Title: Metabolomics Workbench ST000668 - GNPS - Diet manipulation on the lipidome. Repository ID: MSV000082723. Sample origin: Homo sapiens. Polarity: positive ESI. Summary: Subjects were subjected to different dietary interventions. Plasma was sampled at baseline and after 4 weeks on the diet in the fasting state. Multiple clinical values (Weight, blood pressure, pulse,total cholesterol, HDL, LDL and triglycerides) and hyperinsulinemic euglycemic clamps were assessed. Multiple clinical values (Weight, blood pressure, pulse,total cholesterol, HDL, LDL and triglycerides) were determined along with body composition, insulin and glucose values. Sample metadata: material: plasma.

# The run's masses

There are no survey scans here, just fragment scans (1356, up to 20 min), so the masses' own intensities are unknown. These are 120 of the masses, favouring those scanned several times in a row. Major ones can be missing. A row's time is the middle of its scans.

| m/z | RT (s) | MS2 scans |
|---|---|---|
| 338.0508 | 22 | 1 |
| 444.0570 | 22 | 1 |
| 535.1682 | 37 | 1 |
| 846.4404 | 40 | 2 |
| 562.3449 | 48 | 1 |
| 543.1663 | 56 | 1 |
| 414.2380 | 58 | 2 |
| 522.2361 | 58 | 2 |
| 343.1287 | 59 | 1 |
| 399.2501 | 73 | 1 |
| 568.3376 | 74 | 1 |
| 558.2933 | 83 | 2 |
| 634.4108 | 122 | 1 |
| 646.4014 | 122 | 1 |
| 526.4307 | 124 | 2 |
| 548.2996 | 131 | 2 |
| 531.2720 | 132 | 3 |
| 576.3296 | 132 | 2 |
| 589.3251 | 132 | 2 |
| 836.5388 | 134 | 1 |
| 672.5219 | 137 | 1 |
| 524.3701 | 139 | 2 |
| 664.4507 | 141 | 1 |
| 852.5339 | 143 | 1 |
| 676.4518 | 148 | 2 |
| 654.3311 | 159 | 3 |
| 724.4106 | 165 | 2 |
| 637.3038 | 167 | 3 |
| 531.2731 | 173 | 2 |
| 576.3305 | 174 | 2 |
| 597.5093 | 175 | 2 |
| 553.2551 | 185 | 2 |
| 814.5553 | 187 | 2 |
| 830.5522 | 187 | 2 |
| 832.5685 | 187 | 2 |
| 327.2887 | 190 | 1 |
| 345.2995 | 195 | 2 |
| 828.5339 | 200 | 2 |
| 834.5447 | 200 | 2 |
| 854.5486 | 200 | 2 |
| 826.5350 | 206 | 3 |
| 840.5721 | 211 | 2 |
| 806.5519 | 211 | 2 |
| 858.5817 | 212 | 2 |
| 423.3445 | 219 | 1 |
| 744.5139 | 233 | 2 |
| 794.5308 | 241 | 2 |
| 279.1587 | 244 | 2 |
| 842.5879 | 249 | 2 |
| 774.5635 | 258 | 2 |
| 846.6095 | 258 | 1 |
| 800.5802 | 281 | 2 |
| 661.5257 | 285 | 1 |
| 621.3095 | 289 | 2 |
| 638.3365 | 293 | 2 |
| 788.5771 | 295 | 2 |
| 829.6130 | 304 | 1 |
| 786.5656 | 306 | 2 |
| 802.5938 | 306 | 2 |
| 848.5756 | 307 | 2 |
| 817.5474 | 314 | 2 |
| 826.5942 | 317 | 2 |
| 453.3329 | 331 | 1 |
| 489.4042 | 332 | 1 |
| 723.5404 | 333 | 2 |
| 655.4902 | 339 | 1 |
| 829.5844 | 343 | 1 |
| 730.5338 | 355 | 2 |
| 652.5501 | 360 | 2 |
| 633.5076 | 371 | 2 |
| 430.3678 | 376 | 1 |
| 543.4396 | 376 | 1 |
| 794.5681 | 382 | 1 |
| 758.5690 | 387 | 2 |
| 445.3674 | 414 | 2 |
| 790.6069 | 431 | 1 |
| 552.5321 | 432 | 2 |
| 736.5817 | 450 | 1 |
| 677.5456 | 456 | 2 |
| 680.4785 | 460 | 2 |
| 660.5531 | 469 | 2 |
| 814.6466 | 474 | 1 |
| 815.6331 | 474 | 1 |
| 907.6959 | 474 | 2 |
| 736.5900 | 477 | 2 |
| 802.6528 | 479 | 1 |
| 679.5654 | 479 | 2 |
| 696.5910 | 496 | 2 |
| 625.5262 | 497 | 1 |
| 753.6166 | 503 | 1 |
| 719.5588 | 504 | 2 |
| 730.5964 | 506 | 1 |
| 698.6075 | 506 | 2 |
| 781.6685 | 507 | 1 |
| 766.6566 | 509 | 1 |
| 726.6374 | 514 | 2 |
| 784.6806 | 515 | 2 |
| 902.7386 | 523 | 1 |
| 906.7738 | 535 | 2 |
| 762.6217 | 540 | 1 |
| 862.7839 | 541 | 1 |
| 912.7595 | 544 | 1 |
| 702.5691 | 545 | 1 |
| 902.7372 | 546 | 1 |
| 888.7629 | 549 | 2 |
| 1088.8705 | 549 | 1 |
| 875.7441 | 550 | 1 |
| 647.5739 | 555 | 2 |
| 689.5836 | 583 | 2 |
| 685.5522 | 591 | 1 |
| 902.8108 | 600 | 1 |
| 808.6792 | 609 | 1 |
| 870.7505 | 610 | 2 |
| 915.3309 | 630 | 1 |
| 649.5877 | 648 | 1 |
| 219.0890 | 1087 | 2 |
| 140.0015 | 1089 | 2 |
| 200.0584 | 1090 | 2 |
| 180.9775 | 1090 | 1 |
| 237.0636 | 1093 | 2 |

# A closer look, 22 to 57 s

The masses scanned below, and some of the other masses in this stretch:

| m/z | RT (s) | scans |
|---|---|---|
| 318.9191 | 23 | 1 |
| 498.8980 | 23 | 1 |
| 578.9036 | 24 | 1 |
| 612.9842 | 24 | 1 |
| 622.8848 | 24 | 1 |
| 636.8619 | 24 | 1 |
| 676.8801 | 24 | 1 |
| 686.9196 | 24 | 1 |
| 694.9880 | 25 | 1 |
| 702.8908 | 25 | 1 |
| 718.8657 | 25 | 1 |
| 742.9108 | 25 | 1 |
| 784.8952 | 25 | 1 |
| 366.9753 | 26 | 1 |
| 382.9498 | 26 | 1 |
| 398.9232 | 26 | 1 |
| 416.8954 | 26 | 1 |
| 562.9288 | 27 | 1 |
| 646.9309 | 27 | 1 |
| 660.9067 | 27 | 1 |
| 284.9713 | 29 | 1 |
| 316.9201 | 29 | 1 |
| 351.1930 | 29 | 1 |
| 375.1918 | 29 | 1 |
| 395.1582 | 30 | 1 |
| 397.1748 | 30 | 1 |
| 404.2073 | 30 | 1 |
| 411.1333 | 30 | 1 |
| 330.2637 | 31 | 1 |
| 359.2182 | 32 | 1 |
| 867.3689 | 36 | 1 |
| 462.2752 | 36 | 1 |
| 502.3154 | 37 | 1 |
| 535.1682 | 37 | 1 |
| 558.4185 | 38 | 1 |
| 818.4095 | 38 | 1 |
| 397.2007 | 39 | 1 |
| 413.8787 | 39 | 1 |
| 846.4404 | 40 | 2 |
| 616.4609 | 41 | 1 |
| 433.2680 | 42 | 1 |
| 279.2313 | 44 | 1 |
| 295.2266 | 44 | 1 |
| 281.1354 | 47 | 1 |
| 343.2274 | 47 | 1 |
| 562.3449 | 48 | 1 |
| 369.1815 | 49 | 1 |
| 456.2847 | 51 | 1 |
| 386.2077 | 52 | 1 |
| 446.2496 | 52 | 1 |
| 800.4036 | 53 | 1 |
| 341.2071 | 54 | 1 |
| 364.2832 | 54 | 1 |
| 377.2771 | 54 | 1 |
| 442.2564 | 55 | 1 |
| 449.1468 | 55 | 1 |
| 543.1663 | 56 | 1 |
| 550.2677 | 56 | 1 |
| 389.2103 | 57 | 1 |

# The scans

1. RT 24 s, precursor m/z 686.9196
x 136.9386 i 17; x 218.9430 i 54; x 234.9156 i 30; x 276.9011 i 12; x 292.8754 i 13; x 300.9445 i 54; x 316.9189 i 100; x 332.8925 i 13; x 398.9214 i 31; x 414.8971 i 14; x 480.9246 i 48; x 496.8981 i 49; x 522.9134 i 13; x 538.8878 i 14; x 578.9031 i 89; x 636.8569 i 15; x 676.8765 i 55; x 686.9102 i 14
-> Likely inorganic or metal-containing ion.

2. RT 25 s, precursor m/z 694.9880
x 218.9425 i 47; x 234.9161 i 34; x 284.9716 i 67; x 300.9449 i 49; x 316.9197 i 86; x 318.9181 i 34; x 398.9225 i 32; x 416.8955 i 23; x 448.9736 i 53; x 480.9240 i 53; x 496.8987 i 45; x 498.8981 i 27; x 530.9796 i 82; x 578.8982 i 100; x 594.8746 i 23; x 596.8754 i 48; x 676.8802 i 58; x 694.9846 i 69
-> Likely inorganic or metal-containing ion.

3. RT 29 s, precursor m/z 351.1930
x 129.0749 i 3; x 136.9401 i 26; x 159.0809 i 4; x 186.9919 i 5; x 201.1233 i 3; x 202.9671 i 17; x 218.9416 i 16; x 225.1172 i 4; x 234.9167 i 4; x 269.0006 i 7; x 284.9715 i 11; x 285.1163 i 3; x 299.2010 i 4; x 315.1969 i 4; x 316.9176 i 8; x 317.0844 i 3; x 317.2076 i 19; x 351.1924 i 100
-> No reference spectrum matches. Formula: undetermined.

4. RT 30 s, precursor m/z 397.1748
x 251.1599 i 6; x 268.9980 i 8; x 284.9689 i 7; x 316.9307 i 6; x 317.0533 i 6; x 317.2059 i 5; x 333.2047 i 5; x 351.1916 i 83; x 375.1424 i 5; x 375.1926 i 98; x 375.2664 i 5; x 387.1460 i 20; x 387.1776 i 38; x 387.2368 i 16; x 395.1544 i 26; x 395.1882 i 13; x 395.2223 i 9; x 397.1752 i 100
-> Ion formula probably C20H31KNaO4+. This ion alone may not settle the call. Some main peaks are unassigned, so the spectrum may be mixed.

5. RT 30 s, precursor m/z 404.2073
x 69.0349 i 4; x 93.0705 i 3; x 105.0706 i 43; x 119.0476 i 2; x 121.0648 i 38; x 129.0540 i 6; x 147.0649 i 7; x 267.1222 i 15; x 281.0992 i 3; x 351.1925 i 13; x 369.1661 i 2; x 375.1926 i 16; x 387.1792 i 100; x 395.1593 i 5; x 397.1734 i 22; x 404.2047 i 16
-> Likely formula C22H26O6 ([M+NH4]+, ion C22H30NO6+).
Possible structures for C22H26O6 [M+NH4]+ (probability): Cc1ccc(C2OC3COC(c4ccc(C)cc4)OC3C(C(O)CO)O2)cc1 47%; Cc1cccc(C2OC3COC(c4cccc(C)c4)OC3C(C(O)CO)O2)c1 6%; Cc1ccccc1C1OC2COC(c3ccccc3C)OC2C(C(O)CO)O1 5%; Cc1ccc(C2OCC(C3OC(c4ccc(C)cc4)OC3C(O)CO)O2)cc1 4%; other 38%
Peaks: m/z 105.0706 C8H9+; m/z 121.0648 C8H9O+; m/z 129.0540 C6H9O3+; m/z 147.0649 C6H11O4+; m/z 267.1222 C14H19O5+; m/z 387.1792 C22H27O6+; m/z 404.2047 C22H30NO6+ (precursor)

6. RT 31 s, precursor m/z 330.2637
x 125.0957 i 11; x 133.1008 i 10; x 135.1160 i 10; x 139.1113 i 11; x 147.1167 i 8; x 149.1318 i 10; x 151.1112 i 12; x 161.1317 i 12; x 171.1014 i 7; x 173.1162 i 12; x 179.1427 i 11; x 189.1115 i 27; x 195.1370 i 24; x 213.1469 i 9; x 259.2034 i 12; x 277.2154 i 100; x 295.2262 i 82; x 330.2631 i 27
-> Precursor ion composition C18H36NO4+; no structure assigned.
Peaks: m/z 125.0957 C8H13O+; m/z 133.1008 C10H13+; m/z 135.1160 C10H15+; m/z 139.1113 C9H15O+; m/z 147.1167 C11H15+; m/z 149.1318 C11H17+; m/z 151.1112 C10H15O+; m/z 161.1317 C12H17+; m/z 171.1014 C9H15O3+; m/z 173.1162 C9H17O3+; m/z 179.1427 C12H19O+; m/z 189.1115 C9H17O4+; m/z 213.1469 C12H21O3+; m/z 277.2154 C18H29O2+; m/z 295.2262 C18H31O3+; m/z 330.2631 C18H36NO4+ (precursor)

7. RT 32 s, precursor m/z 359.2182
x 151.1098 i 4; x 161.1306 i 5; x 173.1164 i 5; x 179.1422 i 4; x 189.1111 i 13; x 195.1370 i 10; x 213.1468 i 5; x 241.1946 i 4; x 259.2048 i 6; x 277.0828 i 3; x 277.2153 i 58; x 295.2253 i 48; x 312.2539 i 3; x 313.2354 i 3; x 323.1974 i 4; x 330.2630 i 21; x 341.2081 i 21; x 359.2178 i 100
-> [M+Na]+ of C20H32O4; best candidate, uncertain: Prostaglandin A1, CCCCCC(O)C=CC1C=CC(=O)C1CCCCCCC(=O)O.
Possible structures for C20H32O4 [M+Na]+ (probability): Prostaglandin A1, CCCCCC(O)C=CC1C=CC(=O)C1CCCCCCC(=O)O 70%; CCCCCC=CCC1C(O)CC(=O)C1CC=CCCCC(=O)O 5%; other 25%
Peaks: m/z 151.1098 C8H16NaO+; m/z 173.1164 C9H17O3+; m/z 179.1422 C12H19O+; m/z 189.1111 C9H17O4+; m/z 195.1370 C12H19O2+; m/z 213.1468 C10H22NaO3+; m/z 241.1946 C18H25+; m/z 259.2048 C18H27O+; m/z 277.2153 C18H29O2+; m/z 341.2081 C20H30NaO3+; m/z 359.2178 C20H32NaO4+ (precursor)

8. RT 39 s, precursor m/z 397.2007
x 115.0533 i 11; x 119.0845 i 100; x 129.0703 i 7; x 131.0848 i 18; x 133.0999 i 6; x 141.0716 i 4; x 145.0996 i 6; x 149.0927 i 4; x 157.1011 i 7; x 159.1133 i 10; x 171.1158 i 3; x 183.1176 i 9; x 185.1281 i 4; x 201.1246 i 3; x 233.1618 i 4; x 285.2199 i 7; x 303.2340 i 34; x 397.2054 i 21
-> The ion is C24H29O5+. A better scan would help confirm this.
Possible structures for C24H30O6 [M+H-H2O]+ (probability): Dimethyldibenzylidene sorbitol, Cc1ccc(C2OC3COC(c4ccc(C)c(C)c4)OC3C(C(O)CO)O2)cc1C 17%; Cc1ccc(C)c(C2OC3COC(c4cc(C)ccc4C)OC3C(C(O)CO)O2)c1 6%; other 77%
Peaks: m/z 115.0533 C9H7+; m/z 119.0845 C9H11+; m/z 129.0703 C10H9+; m/z 131.0848 C10H11+; m/z 157.1011 C12H13+; m/z 183.1176 C14H15+

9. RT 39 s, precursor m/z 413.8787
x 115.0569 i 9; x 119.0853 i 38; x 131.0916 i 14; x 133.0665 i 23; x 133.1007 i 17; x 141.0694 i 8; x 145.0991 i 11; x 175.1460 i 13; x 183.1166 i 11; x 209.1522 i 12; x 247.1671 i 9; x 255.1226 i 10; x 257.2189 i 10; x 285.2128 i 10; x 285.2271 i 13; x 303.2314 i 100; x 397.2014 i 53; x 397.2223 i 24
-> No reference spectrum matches. Formula: undetermined. Small ions: 141.0694 C11H9+, 133.1007 C10H13+, 119.0853 C9H11+.

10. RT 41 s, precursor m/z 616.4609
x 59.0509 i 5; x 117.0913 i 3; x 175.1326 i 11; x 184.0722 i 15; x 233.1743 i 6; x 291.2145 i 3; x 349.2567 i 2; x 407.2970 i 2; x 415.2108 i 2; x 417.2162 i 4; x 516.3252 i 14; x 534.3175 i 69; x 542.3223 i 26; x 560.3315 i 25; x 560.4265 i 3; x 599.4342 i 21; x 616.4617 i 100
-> Ion formula probably C30H66NO11+. A better scan would help confirm this.

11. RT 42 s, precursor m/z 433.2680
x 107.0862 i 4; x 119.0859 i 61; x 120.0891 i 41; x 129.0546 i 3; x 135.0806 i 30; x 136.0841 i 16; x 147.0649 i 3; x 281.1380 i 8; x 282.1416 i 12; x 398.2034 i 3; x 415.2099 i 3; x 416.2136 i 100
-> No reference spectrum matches. Formula: undetermined. Small ions: 135.0806 C9H11O+, 119.0859 C9H11+.

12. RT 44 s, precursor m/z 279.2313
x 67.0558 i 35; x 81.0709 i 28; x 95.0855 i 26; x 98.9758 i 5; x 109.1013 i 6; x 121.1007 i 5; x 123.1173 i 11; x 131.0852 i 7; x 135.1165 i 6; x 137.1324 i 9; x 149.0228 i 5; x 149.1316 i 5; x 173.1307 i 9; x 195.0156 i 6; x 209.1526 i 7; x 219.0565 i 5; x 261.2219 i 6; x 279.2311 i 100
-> The ion is C18H31O2+.

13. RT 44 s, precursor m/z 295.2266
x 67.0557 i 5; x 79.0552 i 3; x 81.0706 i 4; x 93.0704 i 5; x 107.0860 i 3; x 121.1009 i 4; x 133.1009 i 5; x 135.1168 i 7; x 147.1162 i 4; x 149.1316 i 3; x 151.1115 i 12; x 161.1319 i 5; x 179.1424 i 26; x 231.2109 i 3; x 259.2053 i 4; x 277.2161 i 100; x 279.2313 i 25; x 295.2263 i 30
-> Likely formula C18H30O3 ([M+H]+, ion C18H31O3+).
Peaks: m/z 93.0704 C7H9+; m/z 133.1009 C10H13+; m/z 135.1168 C10H15+; m/z 151.1115 C10H15O+; m/z 161.1319 C12H17+; m/z 179.1424 C12H19O+; m/z 259.2053 C18H27O+; m/z 277.2161 C18H29O2+; m/z 295.2263 C18H31O3+ (precursor)

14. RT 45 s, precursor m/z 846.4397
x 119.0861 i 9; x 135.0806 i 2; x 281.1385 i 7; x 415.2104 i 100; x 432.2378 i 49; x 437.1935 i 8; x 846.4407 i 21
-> Ion formula probably C48H64NO12+. This ion alone may not settle the call.
Peaks: m/z 119.0861 C9H11+; m/z 281.1385 C15H21O5+; m/z 415.2104 C24H31O6+; m/z 432.2378 C24H34NO6+; m/z 437.1935 C26H29O6+; m/z 846.4407 C48H64NO12+ (precursor)

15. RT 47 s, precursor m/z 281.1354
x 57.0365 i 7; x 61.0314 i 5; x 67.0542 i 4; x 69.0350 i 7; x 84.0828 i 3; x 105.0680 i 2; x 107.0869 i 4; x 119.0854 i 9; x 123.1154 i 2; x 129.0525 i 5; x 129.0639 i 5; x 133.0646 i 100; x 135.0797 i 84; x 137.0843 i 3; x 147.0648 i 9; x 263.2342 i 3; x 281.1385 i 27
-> The ion is C15H21O5+.
Peaks: m/z 119.0854 C9H11+; m/z 133.0646 C9H9O+; m/z 135.0797 C9H11O+; m/z 147.0648 C6H11O4+; m/z 281.1385 C15H21O5+ (precursor)

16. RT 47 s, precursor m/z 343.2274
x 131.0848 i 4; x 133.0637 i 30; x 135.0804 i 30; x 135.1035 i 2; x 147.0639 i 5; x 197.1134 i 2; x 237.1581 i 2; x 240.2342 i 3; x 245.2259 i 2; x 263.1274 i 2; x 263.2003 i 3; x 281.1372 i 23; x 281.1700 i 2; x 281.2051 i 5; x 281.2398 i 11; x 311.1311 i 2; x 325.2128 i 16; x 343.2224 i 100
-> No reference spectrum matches. Formula: undetermined. Small ions: 135.0804 C9H11O+, 131.0848 C10H11+.

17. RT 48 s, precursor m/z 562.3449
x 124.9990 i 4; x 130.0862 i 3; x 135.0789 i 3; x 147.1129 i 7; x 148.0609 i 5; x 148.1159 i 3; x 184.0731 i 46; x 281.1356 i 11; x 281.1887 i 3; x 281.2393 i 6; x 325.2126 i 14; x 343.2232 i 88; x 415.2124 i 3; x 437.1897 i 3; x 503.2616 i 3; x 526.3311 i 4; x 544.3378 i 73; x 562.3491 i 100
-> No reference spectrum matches. Formula candidates: C28H49N3NaO7+, score 0.45.

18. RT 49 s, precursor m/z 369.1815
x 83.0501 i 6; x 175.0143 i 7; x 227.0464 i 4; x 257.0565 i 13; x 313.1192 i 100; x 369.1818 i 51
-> Ion formula probably C21H25N2O4+.
Peaks: m/z 257.0565 C13H9N2O4+; m/z 313.1192 C17H17N2O4+; m/z 369.1818 C21H25N2O4+ (precursor)

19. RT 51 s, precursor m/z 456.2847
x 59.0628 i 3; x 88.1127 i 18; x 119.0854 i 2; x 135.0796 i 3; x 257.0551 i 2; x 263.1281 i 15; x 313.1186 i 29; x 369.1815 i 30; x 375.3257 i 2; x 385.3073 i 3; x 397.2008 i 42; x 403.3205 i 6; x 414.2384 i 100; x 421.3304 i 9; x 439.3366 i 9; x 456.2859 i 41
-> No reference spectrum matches. Formula candidates: C26H38N3O4+, score 0.24. Mass differences fit C3H6 to 414.2384. Small ions: 88.1127 C5H14N+.

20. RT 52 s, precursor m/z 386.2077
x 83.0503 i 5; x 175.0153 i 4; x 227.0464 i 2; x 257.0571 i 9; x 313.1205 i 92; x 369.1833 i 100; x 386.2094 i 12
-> Ion formula probably C19H33NO5P+.
Peaks: m/z 257.0571 C11H14O5P+; m/z 313.1205 C15H22O5P+; m/z 369.1833 C19H30O5P+; m/z 386.2094 C19H33NO5P+ (precursor)

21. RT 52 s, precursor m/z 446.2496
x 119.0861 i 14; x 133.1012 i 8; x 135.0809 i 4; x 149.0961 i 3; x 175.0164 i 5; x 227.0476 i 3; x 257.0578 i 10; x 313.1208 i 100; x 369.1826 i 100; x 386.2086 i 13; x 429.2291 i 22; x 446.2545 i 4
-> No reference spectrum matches. Formula: undetermined. Small ions: 133.1012 C10H13+, 119.0861 C9H11+.

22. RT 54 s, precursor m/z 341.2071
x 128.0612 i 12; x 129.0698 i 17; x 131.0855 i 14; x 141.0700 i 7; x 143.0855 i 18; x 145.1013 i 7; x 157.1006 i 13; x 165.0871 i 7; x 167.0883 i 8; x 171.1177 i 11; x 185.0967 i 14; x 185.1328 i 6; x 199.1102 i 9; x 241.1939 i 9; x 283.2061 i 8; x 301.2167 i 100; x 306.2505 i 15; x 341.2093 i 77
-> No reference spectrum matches. Formula candidates: C20H30NaO3+, score 0.08. Small ions: 157.1006 C12H13+, 145.1013 C11H13+, 143.0855 C11H11+, 141.0700 C11H9+, 131.0855 C10H11+, 129.0698 C10H9+.

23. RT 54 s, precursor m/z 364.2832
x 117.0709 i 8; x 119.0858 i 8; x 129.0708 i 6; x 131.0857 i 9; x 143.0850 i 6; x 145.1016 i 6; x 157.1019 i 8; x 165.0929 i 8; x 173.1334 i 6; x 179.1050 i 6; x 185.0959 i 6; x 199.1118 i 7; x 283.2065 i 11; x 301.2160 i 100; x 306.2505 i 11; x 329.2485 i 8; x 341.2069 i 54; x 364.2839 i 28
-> The ion is C22H38NO3+.
Peaks: m/z 119.0858 C9H11+; m/z 131.0857 C10H11+; m/z 143.0850 C11H11+; m/z 145.1016 C11H13+; m/z 157.1019 C12H13+; m/z 185.0959 C13H13O+; m/z 199.1118 C14H15O+; m/z 283.2065 C20H27O+; m/z 301.2160 C20H29O2+; m/z 329.2485 C22H33O2+; m/z 364.2839 C22H38NO3+ (precursor)

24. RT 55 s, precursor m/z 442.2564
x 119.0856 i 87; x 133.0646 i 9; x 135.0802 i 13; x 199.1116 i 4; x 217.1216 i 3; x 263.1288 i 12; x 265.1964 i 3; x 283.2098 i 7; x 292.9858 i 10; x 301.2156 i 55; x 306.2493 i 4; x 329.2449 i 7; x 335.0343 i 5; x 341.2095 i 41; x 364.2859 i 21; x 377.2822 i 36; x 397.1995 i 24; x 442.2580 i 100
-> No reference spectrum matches. Formula: undetermined. Mass differences fit C2H7N to 397.1995. Small ions: 119.0856 C9H11+.

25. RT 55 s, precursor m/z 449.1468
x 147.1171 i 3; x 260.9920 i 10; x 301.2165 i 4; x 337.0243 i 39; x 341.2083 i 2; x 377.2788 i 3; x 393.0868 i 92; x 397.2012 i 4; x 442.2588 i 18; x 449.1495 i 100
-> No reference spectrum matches. Formula candidates: C19H31O8P2+, score 0.17.

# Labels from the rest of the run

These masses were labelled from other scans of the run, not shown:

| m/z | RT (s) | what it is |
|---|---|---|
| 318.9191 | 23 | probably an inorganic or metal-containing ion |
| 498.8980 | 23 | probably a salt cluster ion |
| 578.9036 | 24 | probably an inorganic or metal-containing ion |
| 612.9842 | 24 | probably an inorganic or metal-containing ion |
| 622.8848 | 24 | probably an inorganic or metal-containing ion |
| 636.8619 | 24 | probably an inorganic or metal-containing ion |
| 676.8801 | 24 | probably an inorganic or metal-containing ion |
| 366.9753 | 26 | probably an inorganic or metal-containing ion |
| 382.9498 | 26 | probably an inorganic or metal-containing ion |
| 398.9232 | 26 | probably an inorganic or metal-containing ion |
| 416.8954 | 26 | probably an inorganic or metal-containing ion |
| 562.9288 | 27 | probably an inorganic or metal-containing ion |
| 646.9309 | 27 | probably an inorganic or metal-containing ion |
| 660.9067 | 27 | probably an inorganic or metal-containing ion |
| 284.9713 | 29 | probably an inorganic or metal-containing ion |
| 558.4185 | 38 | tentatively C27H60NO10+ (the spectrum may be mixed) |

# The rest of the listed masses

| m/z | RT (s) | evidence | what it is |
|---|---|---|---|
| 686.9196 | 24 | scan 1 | probably an inorganic or metal-containing ion |
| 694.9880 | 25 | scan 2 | probably an inorganic or metal-containing ion |
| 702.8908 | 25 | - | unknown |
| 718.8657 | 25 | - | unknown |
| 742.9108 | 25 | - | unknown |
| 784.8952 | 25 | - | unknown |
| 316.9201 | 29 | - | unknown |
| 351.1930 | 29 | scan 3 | unknown |
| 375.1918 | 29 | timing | probably [M+K]+ of the molecule that gives 359.2182 (tentatively Prostaglandin A1) |
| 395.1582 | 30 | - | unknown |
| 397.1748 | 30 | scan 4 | tentatively C20H31KNaO4+ (the spectrum may be mixed) |
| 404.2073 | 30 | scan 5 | probably C22H26O6 [M+NH4]+ |
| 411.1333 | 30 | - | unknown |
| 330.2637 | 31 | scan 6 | C18H36NO4+ |
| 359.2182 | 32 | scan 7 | tentatively Prostaglandin A1, C20H32O4 [M+Na]+ |
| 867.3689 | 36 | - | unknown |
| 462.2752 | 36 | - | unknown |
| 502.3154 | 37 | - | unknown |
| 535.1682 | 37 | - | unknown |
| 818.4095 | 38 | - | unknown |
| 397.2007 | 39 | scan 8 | probably C24H29O5+ |
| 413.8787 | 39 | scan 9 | unknown |
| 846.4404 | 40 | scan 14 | tentatively C48H64NO12+ |
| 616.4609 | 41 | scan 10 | tentatively C30H66NO11+ |
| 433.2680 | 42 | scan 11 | unknown |
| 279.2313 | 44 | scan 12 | probably C18H31O2+ |
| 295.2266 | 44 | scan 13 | probably C18H30O3 [M+H]+ |
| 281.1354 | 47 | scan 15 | C15H21O5+ |
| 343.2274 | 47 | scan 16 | unknown |
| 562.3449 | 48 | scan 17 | unknown |
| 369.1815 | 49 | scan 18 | tentatively C21H25N2O4+ |
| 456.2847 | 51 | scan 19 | unknown |
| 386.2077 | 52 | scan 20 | tentatively C19H33NO5P+ |
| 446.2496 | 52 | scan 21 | unknown |
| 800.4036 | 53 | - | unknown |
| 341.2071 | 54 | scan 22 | unknown |
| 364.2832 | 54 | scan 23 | C22H38NO3+ |
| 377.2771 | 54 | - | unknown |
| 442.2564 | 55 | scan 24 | unknown |
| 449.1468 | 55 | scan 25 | unknown |
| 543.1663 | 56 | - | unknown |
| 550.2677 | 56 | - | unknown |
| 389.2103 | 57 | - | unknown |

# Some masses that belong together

- At 32 s, 2 masses probably come from one molecule, tentatively Prostaglandin A1 (C20H32O4): 359.2182 [M+Na]+ and 375.1918 [M+K]+.